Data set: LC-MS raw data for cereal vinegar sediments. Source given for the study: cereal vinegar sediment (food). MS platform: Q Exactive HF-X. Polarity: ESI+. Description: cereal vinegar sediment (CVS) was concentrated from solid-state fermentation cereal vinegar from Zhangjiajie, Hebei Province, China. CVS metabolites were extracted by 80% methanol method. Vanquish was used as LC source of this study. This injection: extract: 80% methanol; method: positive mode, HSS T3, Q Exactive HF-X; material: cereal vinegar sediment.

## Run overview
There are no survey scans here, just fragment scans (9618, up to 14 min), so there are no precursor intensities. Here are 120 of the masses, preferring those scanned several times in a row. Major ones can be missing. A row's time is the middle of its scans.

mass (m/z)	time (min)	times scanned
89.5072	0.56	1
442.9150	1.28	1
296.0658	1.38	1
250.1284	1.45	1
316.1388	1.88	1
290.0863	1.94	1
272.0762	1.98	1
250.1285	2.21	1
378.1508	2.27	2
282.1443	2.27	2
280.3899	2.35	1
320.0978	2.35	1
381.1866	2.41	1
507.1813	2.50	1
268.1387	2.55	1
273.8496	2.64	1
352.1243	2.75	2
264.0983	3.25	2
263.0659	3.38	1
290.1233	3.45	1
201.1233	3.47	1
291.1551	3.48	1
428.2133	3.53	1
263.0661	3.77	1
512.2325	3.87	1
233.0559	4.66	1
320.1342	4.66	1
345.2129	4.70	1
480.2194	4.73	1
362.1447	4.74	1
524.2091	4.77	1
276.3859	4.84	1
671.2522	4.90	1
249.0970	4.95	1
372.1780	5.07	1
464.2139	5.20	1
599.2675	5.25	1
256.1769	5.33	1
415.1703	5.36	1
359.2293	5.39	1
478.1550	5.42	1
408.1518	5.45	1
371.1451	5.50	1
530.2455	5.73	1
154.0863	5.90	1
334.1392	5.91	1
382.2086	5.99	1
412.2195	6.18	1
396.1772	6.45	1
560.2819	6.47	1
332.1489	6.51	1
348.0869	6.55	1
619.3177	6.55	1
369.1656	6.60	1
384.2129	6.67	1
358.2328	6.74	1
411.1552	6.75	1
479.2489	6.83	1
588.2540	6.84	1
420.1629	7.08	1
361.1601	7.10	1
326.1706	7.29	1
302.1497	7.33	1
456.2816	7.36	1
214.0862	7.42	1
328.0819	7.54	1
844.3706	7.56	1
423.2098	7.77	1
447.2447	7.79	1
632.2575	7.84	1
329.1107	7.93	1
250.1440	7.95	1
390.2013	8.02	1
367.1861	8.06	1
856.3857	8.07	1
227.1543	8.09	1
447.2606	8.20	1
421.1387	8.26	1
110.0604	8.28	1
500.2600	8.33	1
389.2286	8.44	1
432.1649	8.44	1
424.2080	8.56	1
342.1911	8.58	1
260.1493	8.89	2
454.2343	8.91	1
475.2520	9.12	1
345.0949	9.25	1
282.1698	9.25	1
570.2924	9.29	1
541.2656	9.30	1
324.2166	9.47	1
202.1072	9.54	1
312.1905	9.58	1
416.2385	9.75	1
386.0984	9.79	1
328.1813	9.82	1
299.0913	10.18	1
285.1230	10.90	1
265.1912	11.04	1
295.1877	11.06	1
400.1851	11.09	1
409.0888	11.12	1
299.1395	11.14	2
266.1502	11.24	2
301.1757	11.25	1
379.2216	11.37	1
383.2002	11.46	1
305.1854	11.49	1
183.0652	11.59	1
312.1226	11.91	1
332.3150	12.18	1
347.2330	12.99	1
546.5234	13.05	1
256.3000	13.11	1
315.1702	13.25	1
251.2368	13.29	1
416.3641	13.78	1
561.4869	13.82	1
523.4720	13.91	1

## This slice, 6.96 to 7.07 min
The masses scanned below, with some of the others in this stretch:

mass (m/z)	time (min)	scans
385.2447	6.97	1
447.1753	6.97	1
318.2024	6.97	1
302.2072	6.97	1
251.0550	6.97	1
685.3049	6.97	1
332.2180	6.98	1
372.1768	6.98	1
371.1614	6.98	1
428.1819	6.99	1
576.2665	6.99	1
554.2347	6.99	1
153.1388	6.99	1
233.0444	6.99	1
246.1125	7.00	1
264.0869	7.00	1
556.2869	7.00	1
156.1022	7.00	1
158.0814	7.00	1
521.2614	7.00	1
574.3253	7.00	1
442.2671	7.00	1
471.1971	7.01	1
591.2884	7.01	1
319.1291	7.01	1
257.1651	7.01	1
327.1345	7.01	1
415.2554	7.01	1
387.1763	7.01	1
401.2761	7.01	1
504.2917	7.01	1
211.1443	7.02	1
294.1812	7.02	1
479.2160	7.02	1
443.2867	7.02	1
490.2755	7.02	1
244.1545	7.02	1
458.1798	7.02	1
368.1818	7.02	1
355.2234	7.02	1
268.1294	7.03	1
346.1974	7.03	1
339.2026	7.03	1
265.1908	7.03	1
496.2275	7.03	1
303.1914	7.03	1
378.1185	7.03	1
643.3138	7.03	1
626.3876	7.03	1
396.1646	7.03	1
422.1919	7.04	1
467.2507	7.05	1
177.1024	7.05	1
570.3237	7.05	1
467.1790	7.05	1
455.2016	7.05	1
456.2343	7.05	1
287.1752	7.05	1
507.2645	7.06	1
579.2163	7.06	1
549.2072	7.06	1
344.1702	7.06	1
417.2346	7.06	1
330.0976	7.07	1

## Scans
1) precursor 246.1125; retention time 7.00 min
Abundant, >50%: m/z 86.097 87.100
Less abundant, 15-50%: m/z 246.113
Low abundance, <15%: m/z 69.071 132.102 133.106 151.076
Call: The ion is C14H16NO3+. Another ion of the same compound would help confirm this.

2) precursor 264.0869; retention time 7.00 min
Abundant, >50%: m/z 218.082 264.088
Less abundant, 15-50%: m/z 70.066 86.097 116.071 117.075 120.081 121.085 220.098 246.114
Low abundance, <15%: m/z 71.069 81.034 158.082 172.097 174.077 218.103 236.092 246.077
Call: The ion is C13H14NO5+. Confidence 0.98.
Fragment ions:
  70.066 C4H8N+
  81.034 C5H5O+
  116.071 C5H10NO2+
  120.081 C8H10N+
  218.082 C12H12NO3+ (CH2O2 lost)
  220.098 C12H14NO3+ (CO2 lost)
  236.092 C12H14NO4+ (CO lost)
  246.077 C13H12NO4+ (H2O lost)
  264.088 C13H14NO5+ (precursor)

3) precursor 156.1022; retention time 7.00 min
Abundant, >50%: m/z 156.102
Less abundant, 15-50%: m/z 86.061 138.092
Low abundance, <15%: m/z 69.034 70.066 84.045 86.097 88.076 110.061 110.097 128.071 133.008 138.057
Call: The ion is C8H14NO2+. Confidence 1.00.
Fragment ions:
  69.034 C4H5O+ (C4H9NO lost)
  86.061 C4H8NO+ (C4H6O lost)
  86.097 C5H12N+ (C3H2O2 lost)
  110.097 C7H12N+ (CH2O2 lost)
  138.092 C8H12NO+ (H2O lost)
  156.102 C8H14NO2+ (precursor)

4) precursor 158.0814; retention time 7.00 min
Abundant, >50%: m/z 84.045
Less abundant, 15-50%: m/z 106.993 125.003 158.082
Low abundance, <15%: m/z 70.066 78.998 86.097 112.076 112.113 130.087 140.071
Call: The ion is C7H12NO3+. Confidence 1.00.
Fragment ions:
  84.045 C4H6NO+ (C3H6O2 lost)
  112.076 C6H10NO+ (CH2O2 lost)
  130.087 C6H12NO2+ (CO lost)
  158.082 C7H12NO3+ (precursor)
Structure candidates, most likely first:
  ethyl (2R)-5-hydroxy-3,4-dihydro-2H-pyrrole-2-carboxylate, CCOC(=O)C1CCC(=O)N1 as [M+H]+ 0.15
  4-amino-5-ethoxy-5-oxopentanoic acid, CCOC(=O)C(N)CCC(=O)O as [M+H-H2O]+ 0.09
  Poly(gamma-ethyl L-glutamate), CCOC(=O)CCC(N)C(=O)O as [M+H-H2O]+ 0.04
  other 0.72

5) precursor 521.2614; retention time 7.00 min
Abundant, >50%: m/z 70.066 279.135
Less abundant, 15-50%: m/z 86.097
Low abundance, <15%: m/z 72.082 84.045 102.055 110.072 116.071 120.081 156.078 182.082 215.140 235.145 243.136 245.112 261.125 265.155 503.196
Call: Likely formula C25H36N4O8 ([M+H]+, ion C25H37N4O8+). Confidence 1.00.
Fragment ions:
  70.066 C4H8N+
  72.082 C4H10N+
  84.045 C4H6NO+
  86.097 C5H12N+
  102.055 C4H8NO2+
  110.072 C5H8N3+
  116.071 C5H10NO2+
  120.081 C8H10N+
  156.078 C6H10N3O2+
  182.082 C9H12NO3+
  215.140 C10H19N2O3+
  235.145 C13H19N2O2+
  243.136 C11H19N2O4+
  261.125 C14H17N2O3+
  265.155 C14H21N2O3+
  279.135 C14H19N2O4+

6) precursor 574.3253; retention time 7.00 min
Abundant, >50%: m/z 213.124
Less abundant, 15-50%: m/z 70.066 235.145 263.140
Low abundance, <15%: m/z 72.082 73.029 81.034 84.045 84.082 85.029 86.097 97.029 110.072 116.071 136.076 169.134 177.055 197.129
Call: The ion is C29H44N5O7+. Confidence 0.99. Class: Polypeptides.
Fragment ions:
  70.066 C4H8N+
  72.082 C4H10N+
  86.097 C5H12N+
  110.072 C5H8N3+
  116.071 C5H10NO2+
  136.076 C8H10NO+
  197.129 C10H17N2O2+
  213.124 C10H17N2O3+
  235.145 C13H19N2O2+
  263.140 C14H19N2O3+

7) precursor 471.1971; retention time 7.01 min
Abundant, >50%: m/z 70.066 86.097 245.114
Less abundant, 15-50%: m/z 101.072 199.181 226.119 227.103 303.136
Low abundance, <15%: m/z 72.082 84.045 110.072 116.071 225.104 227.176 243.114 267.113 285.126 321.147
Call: Fragments with one fitting formula: 116.071 C5H10NO2+, 110.072 C5H8N3+, 101.072 C4H9N2O+, 86.097 C5H12N+, 84.045 C4H6NO+, 72.082 C4H10N+, 70.066 C4H8N+. Possible markers: 86.097 (leucine or isoleucine immonium), 70.066 (proline immonium). No confident formula. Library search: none.

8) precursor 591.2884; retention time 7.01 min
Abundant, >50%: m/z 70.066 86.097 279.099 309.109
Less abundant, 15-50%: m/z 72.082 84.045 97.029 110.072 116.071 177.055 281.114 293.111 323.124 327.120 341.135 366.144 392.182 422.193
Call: Fragments with one fitting formula: 116.071 C5H10NO2+, 110.072 C5H8N3+, 97.029 C5H5O2+, 86.097 C5H12N+, 84.045 C4H6NO+, 72.082 C4H10N+, 70.066 C4H8N+. Possible markers: 110.072 (histidine immonium), 86.097 (leucine or isoleucine immonium), 84.045 (glutamate or glutamine fragment). No confident formula. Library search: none.

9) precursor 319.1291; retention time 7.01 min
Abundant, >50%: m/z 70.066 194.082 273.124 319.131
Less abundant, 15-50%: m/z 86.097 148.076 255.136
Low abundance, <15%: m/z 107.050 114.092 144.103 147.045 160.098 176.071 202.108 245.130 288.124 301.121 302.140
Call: Likely formula C16H18N2O5 ([M+H]+, ion C16H19N2O5+). Confidence 0.85.
Fragment ions:
  70.066 C4H8N+
  86.097 C5H12N+
  107.050 C7H7O+
  114.092 C6H12NO+
  144.103 C7H14NO2+
  147.045 C9H7O2+
  148.076 C9H10NO+
  160.098 C7H14NO3+
  176.071 C10H10NO2+
  194.082 C10H12NO3+
  245.130 C14H17N2O2+ (C2H2O3 lost)
  273.124 C15H17N2O3+ (CH2O2 lost)
  319.131 C16H19N2O5+ (precursor)

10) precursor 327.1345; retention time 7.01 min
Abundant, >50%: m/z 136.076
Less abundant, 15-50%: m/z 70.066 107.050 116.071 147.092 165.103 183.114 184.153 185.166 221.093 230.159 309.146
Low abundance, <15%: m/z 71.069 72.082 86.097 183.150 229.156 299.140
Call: Precursor loses CO to 299.140. Fragments with one fitting formula: 165.103 C9H13N2O+, 147.092 C9H11N2+, 136.076 C8H10NO+, 116.071 C5H10NO2+, 107.050 C7H7O+, 86.097 C5H12N+, 72.082 C4H10N+, 70.066 C4H8N+. Possible markers: 136.076 (tyrosine immonium), 70.066 (proline immonium). Formula candidates: C18H19N2O4+, score 0.13. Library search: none.

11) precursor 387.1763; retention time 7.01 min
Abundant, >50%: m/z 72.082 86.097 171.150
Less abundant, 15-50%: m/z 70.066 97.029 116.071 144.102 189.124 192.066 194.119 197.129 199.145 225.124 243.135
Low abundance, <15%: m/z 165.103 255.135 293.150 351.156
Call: Tentative composition C17H27N2O8+. Confidence 0.57.
Fragment ions:
  70.066 C4H8N+
  72.082 C4H10N+
  86.097 C5H12N+
  97.029 C5H5O2+
  116.071 C5H10NO2+
  144.102 C7H14NO2+
  165.103 C9H13N2O+
  171.150 C9H19N2O+
  189.124 C8H17N2O3+
  192.066 C10H10NO3+
  194.119 C11H16NO2+
  197.129 C10H17N2O2+
  199.145 C10H19N2O2+
  225.124 C11H17N2O3+
  243.135 C11H19N2O4+
  255.135 C12H19N2O4+
  293.150 C15H21N2O4+ (C2H6O4 lost)
  351.156 C17H23N2O6+ (2 H2O lost)

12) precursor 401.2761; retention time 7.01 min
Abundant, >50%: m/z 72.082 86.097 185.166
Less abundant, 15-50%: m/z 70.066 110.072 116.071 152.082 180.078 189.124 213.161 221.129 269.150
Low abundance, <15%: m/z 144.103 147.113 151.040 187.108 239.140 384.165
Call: Likely formula C19H36N4O5 ([M+H]+, ion C19H37N4O5+). Confidence 0.78. Class: Polypeptides.
Fragment ions:
  70.066 C4H8N+
  72.082 C4H10N+
  86.097 C5H12N+
  110.072 C5H8N3+
  116.071 C5H10NO2+
  144.103 C7H14NO2+
  147.113 C6H15N2O2+
  151.040 C8H7O3+
  152.082 C7H10N3O+
  180.078 C8H10N3O2+
  185.166 C10H21N2O+
  187.108 C8H15N2O3+
  189.124 C8H17N2O3+
  213.161 C11H21N2O2+
  239.140 C12H19N2O3+
  269.150 C13H21N2O4+

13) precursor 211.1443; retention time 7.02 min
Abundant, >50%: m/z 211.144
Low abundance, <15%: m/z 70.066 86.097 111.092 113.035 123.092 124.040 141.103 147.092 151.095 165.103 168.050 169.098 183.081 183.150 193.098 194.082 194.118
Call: Likely formula C11H18N2O2 ([M+H]+, ion C11H19N2O2+). Confidence 0.78.
Fragment ions:
  70.066 C4H8N+
  86.097 C5H12N+
  111.092 C6H11N2+
  113.035 C4H5N2O2+ (C7H14 lost)
  123.092 C7H11N2+ (C4H8O2 lost)
  124.040 C6H6NO2+ (C5H13N lost)
  141.103 C7H13N2O+ (C4H6O lost)
  147.092 C9H11N2+
  165.103 C9H13N2O+ (C2H6O lost)
  169.098 C8H13N2O2+ (C3H6 lost)
  183.150 C10H19N2O+ (CO lost)
  194.118 C11H16NO2+ (NH3 lost)
  211.144 C11H19N2O2+ (precursor)

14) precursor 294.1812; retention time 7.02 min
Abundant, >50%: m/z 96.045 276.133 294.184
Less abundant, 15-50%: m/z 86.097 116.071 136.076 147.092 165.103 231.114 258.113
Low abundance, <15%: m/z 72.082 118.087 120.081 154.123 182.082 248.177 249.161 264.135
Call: Tentative composition C15H24N3O3+. Another ion of the same compound would help confirm this. Confidence 0.66.
Fragment ions:
  72.082 C4H10N+
  86.097 C5H12N+
  96.045 C5H6NO+
  116.071 C5H10NO2+
  118.087 C5H12NO2+
  120.081 C8H10N+
  136.076 C8H10NO+
  147.092 C9H11N2+
  154.123 C9H16NO+
  165.103 C9H13N2O+
  182.082 C9H12NO3+
  231.114 C13H15N2O2+
  248.177 C14H22N3O+ (CH2O2 lost)
  249.161 C14H21N2O2+ (CH3NO lost)
  264.135 C13H18N3O3+ (C2H6 lost)
  294.184 C15H24N3O3+ (precursor)

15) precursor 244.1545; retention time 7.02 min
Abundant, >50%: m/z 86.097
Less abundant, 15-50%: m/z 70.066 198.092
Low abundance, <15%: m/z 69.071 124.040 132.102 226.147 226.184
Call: Formula candidates: C12H22NO4+, score 0.91. If right, neutral C12H21NO4, [M+H]+. Under C12H22NO4+: assigned ions: 124.040 C6H6NO2+, 86.097 C5H12N+, 70.066 C4H8N+. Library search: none.

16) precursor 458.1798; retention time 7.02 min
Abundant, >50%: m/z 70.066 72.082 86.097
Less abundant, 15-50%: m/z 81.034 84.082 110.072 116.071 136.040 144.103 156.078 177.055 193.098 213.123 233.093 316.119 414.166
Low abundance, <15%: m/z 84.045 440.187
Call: Fragments with one fitting formula: 144.103 C7H14NO2+, 116.071 C5H10NO2+, 86.097 C5H12N+, 84.082 C5H10N+, 84.045 C4H6NO+, 81.034 C5H5O+, 72.082 C4H10N+, 70.066 C4H8N+. Possible markers: 86.097 (leucine or isoleucine immonium), 84.082 (lysine or pipecolate immonium), 70.066 (proline immonium). No confident formula. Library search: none.

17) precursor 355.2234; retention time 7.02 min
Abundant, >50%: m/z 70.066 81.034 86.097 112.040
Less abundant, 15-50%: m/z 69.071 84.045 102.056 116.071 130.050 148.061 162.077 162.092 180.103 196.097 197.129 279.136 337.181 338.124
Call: Fragments with one fitting formula: 162.077 C6H12NO4+, 148.061 C5H10NO4+, 130.050 C5H8NO3+, 116.071 C5H10NO2+, 112.040 C5H6NO2+, 102.056 C4H8NO2+, 86.097 C5H12N+, 84.045 C4H6NO+, 81.034 C5H5O+, 70.066 C4H8N+, 69.071 C5H9+. Possible markers: 86.097 (leucine or isoleucine immonium), 84.045 (glutamate or glutamine fragment), 70.066 (proline immonium). Formula candidates: C18H31N2O5+, score 0.09. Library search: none.

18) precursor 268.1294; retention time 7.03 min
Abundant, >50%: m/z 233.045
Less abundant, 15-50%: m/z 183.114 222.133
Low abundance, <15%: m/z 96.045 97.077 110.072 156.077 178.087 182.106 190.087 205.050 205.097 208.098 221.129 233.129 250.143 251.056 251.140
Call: Fragments with one fitting formula: 156.077 C6H10N3O2+, 110.072 C5H8N3+, 96.045 C5H6NO+. No confident formula. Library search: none.

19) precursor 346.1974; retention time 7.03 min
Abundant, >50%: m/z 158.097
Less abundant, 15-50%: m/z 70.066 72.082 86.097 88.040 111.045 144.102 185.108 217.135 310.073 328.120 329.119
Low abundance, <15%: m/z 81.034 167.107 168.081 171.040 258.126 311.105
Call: Tentative composition C15H28N3O6+. A better scan would help confirm this. Confidence 0.78.
Fragment ions:
  70.066 C4H8N+
  72.082 C4H10N+
  81.034 C5H5O+
  86.097 C5H12N+
  88.040 C3H6NO2+
  111.045 C6H7O2+
  144.102 C7H14NO2+
  158.097 C11H12N+
  167.107 C10H15O2+
  168.081 C12H10N+
  171.040 C6H7N2O4+
  185.108 C12H13N2+
  217.135 C13H17N2O+
  258.126 C14H16N3O2+
Structure candidates for C15H27N3O6 [M+H]+, most likely first:
  Val-Asp-Ile, CCC(C)C(NC(=O)C(CC(=O)O)NC(=O)C(N)C(C)C)C(=O)O 0.11
  Leu-Asp-Val, CC(C)CC(N)C(=O)NC(CC(=O)O)C(=O)NC(C(=O)O)C(C)C 0.05
  Asp-Leu-Val, CC(C)CC(NC(=O)C(N)CC(=O)O)C(=O)NC(C(=O)O)C(C)C 0.04
  Asp-Ile-Val, CCC(C)C(NC(=O)C(N)CC(=O)O)C(=O)NC(C(=O)O)C(C)C 0.03
  Ile-Asp-Val, CCC(C)C(N)C(=O)NC(CC(=O)O)C(=O)NC(C(=O)O)C(C)C 0.03
  other 0.74

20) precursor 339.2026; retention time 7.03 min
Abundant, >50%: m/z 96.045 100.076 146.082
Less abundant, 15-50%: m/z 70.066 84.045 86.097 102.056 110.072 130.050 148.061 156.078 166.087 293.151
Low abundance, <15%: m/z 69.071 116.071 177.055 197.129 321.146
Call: Tentative composition C16H27N4O4+. Confidence 0.56.
Fragment ions:
  69.071 C5H9+
  70.066 C4H8N+
  84.045 C4H6NO+
  86.097 C5H12N+
  96.045 C5H6NO+
  100.076 C5H10NO+
  102.056 C4H8NO2+
  110.072 C5H8N3+
  116.071 C5H10NO2+
  130.050 C5H8NO3+
  146.082 C6H12NO3+
  148.061 C5H10NO4+
  156.078 C6H10N3O2+
  166.087 C9H12NO2+
  177.055 C10H9O3+
  197.129 C10H17N2O2+
  293.151 C15H21N2O4+ (CH6N2 lost)

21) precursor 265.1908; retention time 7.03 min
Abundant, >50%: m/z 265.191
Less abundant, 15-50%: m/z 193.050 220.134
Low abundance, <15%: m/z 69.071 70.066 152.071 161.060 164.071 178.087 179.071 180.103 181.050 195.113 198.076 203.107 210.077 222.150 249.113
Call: Precursor loses C2H7N to 220.134. Fragments with one fitting formula: 70.066 C4H8N+, 69.071 C5H9+. No confident formula. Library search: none.

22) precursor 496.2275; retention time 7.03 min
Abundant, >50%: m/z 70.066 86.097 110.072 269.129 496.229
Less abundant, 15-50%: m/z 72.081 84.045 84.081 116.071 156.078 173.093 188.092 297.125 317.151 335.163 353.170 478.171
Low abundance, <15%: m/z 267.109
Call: Fragments with one fitting formula: 173.093 C7H13N2O3+, 156.078 C6H10N3O2+, 116.071 C5H10NO2+, 110.072 C5H8N3+, 86.097 C5H12N+, 84.081 C5H10N+, 84.045 C4H6NO+, 72.081 C4H10N+, 70.066 C4H8N+. Possible markers: 110.072 (histidine immonium), 86.097 (leucine or isoleucine immonium), 84.081 (lysine or pipecolate immonium). No confident formula. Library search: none.

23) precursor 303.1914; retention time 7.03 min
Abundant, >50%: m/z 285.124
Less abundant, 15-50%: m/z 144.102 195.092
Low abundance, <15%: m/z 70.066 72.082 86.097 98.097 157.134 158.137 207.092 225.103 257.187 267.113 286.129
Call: Tentative composition C14H27N2O5+. The call may need more than this one scan. Some main peaks are unassigned, so the spectrum may be mixed.

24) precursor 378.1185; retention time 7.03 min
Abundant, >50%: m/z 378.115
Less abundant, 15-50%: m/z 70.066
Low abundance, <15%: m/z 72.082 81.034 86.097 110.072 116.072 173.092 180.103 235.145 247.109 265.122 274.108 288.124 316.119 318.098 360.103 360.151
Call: Precursor loses C2H4O2 to 318.098. Fragments with one fitting formula: 173.092 C7H13N2O3+, 116.072 C5H10NO2+, 110.072 C5H8N3+, 86.097 C5H12N+, 81.034 C5H5O+, 72.082 C4H10N+, 70.066 C4H8N+. Possible markers: 110.072 (histidine immonium), 86.097 (leucine or isoleucine immonium), 70.066 (proline immonium). No confident formula. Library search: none.

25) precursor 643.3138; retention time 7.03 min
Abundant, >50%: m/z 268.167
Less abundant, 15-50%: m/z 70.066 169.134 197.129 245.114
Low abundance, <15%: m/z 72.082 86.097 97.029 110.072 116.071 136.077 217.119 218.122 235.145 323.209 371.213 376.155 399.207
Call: Fragments with one fitting formula: 169.134 C9H17N2O+, 70.066 C4H8N+. Possible markers: 70.066 (proline immonium). No confident formula. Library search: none.

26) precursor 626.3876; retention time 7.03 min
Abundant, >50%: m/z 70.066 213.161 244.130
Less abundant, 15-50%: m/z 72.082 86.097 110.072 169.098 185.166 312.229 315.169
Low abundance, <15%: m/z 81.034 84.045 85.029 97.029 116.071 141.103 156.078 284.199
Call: Tentative composition C29H52N7O8+. Confidence 0.52.
Fragment ions:
  70.066 C4H8N+
  72.082 C4H10N+
  81.034 C5H5O+
  84.045 C4H6NO+
  85.029 C4H5O2+
  86.097 C5H12N+
  97.029 C5H5O2+
  110.072 C5H8N3+
  116.071 C5H10NO2+
  141.103 C7H13N2O+
  156.078 C6H10N3O2+
  169.098 C8H13N2O2+
  185.166 C10H21N2O+
  213.161 C11H21N2O2+
  244.130 C10H18N3O4+
  312.229 C16H30N3O3+
  315.169 C13H23N4O5+

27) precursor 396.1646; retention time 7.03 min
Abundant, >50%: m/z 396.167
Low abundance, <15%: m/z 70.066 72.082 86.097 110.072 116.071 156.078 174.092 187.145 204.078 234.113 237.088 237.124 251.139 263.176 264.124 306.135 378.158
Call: Precursor loses C5H8O4 to 264.124, C6H10O5 to 234.113. Fragments with one fitting formula: 156.078 C6H10N3O2+, 116.071 C5H10NO2+, 110.072 C5H8N3+, 86.097 C5H12N+, 72.082 C4H10N+, 70.066 C4H8N+. Possible markers: 110.072 (histidine immonium), 86.097 (leucine or isoleucine immonium), 70.066 (proline immonium). No confident formula. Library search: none.

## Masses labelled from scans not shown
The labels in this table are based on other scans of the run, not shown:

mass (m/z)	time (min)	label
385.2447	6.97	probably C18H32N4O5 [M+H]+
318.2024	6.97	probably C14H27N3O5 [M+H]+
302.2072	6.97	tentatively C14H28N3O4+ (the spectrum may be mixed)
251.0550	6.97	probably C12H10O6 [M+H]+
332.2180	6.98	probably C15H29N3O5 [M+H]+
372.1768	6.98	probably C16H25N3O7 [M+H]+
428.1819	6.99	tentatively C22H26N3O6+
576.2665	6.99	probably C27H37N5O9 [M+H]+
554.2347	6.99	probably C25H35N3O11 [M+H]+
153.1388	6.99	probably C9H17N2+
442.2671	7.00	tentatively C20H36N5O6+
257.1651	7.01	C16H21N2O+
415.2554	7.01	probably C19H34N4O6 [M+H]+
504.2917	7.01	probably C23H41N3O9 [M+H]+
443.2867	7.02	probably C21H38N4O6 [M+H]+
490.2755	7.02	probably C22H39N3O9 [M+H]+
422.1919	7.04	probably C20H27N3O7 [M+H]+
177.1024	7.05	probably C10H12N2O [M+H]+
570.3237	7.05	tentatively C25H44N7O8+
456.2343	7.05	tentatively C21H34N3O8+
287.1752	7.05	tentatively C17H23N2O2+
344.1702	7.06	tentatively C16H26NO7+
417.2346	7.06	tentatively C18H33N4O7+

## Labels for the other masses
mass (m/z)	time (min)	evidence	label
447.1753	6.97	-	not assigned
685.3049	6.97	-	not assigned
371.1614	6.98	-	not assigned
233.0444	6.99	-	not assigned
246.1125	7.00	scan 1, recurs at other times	probably C14H16NO3+ (perhaps background, or a peak's tail)
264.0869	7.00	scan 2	C13H14NO5+
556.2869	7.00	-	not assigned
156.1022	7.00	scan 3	C8H14NO2+
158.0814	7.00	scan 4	C7H12NO3+
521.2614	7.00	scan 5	probably C25H36N4O8 [M+H]+
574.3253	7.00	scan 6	C29H44N5O7+
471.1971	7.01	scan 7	not assigned
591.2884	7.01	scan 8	not assigned
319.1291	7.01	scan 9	probably C16H18N2O5 [M+H]+
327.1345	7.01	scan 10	not assigned
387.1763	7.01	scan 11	tentatively C17H27N2O8+
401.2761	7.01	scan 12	probably C19H36N4O5 [M+H]+
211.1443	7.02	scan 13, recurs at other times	probably C11H18N2O2 [M+H]+ (perhaps background, or a peak's tail)
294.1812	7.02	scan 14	tentatively C15H24N3O3+
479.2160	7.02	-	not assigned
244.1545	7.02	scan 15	not assigned
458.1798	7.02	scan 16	not assigned
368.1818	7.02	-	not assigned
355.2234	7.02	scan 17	not assigned
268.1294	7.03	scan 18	not assigned
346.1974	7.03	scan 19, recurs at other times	tentatively C15H28N3O6+ (perhaps background, or a peak's tail)
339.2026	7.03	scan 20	tentatively C16H27N4O4+
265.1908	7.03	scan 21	not assigned
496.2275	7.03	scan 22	not assigned
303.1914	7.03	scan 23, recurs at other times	tentatively C14H27N2O5+ (the spectrum may be mixed) (perhaps background, or a peak's tail)
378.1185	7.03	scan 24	not assigned
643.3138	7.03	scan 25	not assigned
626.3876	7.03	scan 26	tentatively C29H52N7O8+
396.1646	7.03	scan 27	not assigned
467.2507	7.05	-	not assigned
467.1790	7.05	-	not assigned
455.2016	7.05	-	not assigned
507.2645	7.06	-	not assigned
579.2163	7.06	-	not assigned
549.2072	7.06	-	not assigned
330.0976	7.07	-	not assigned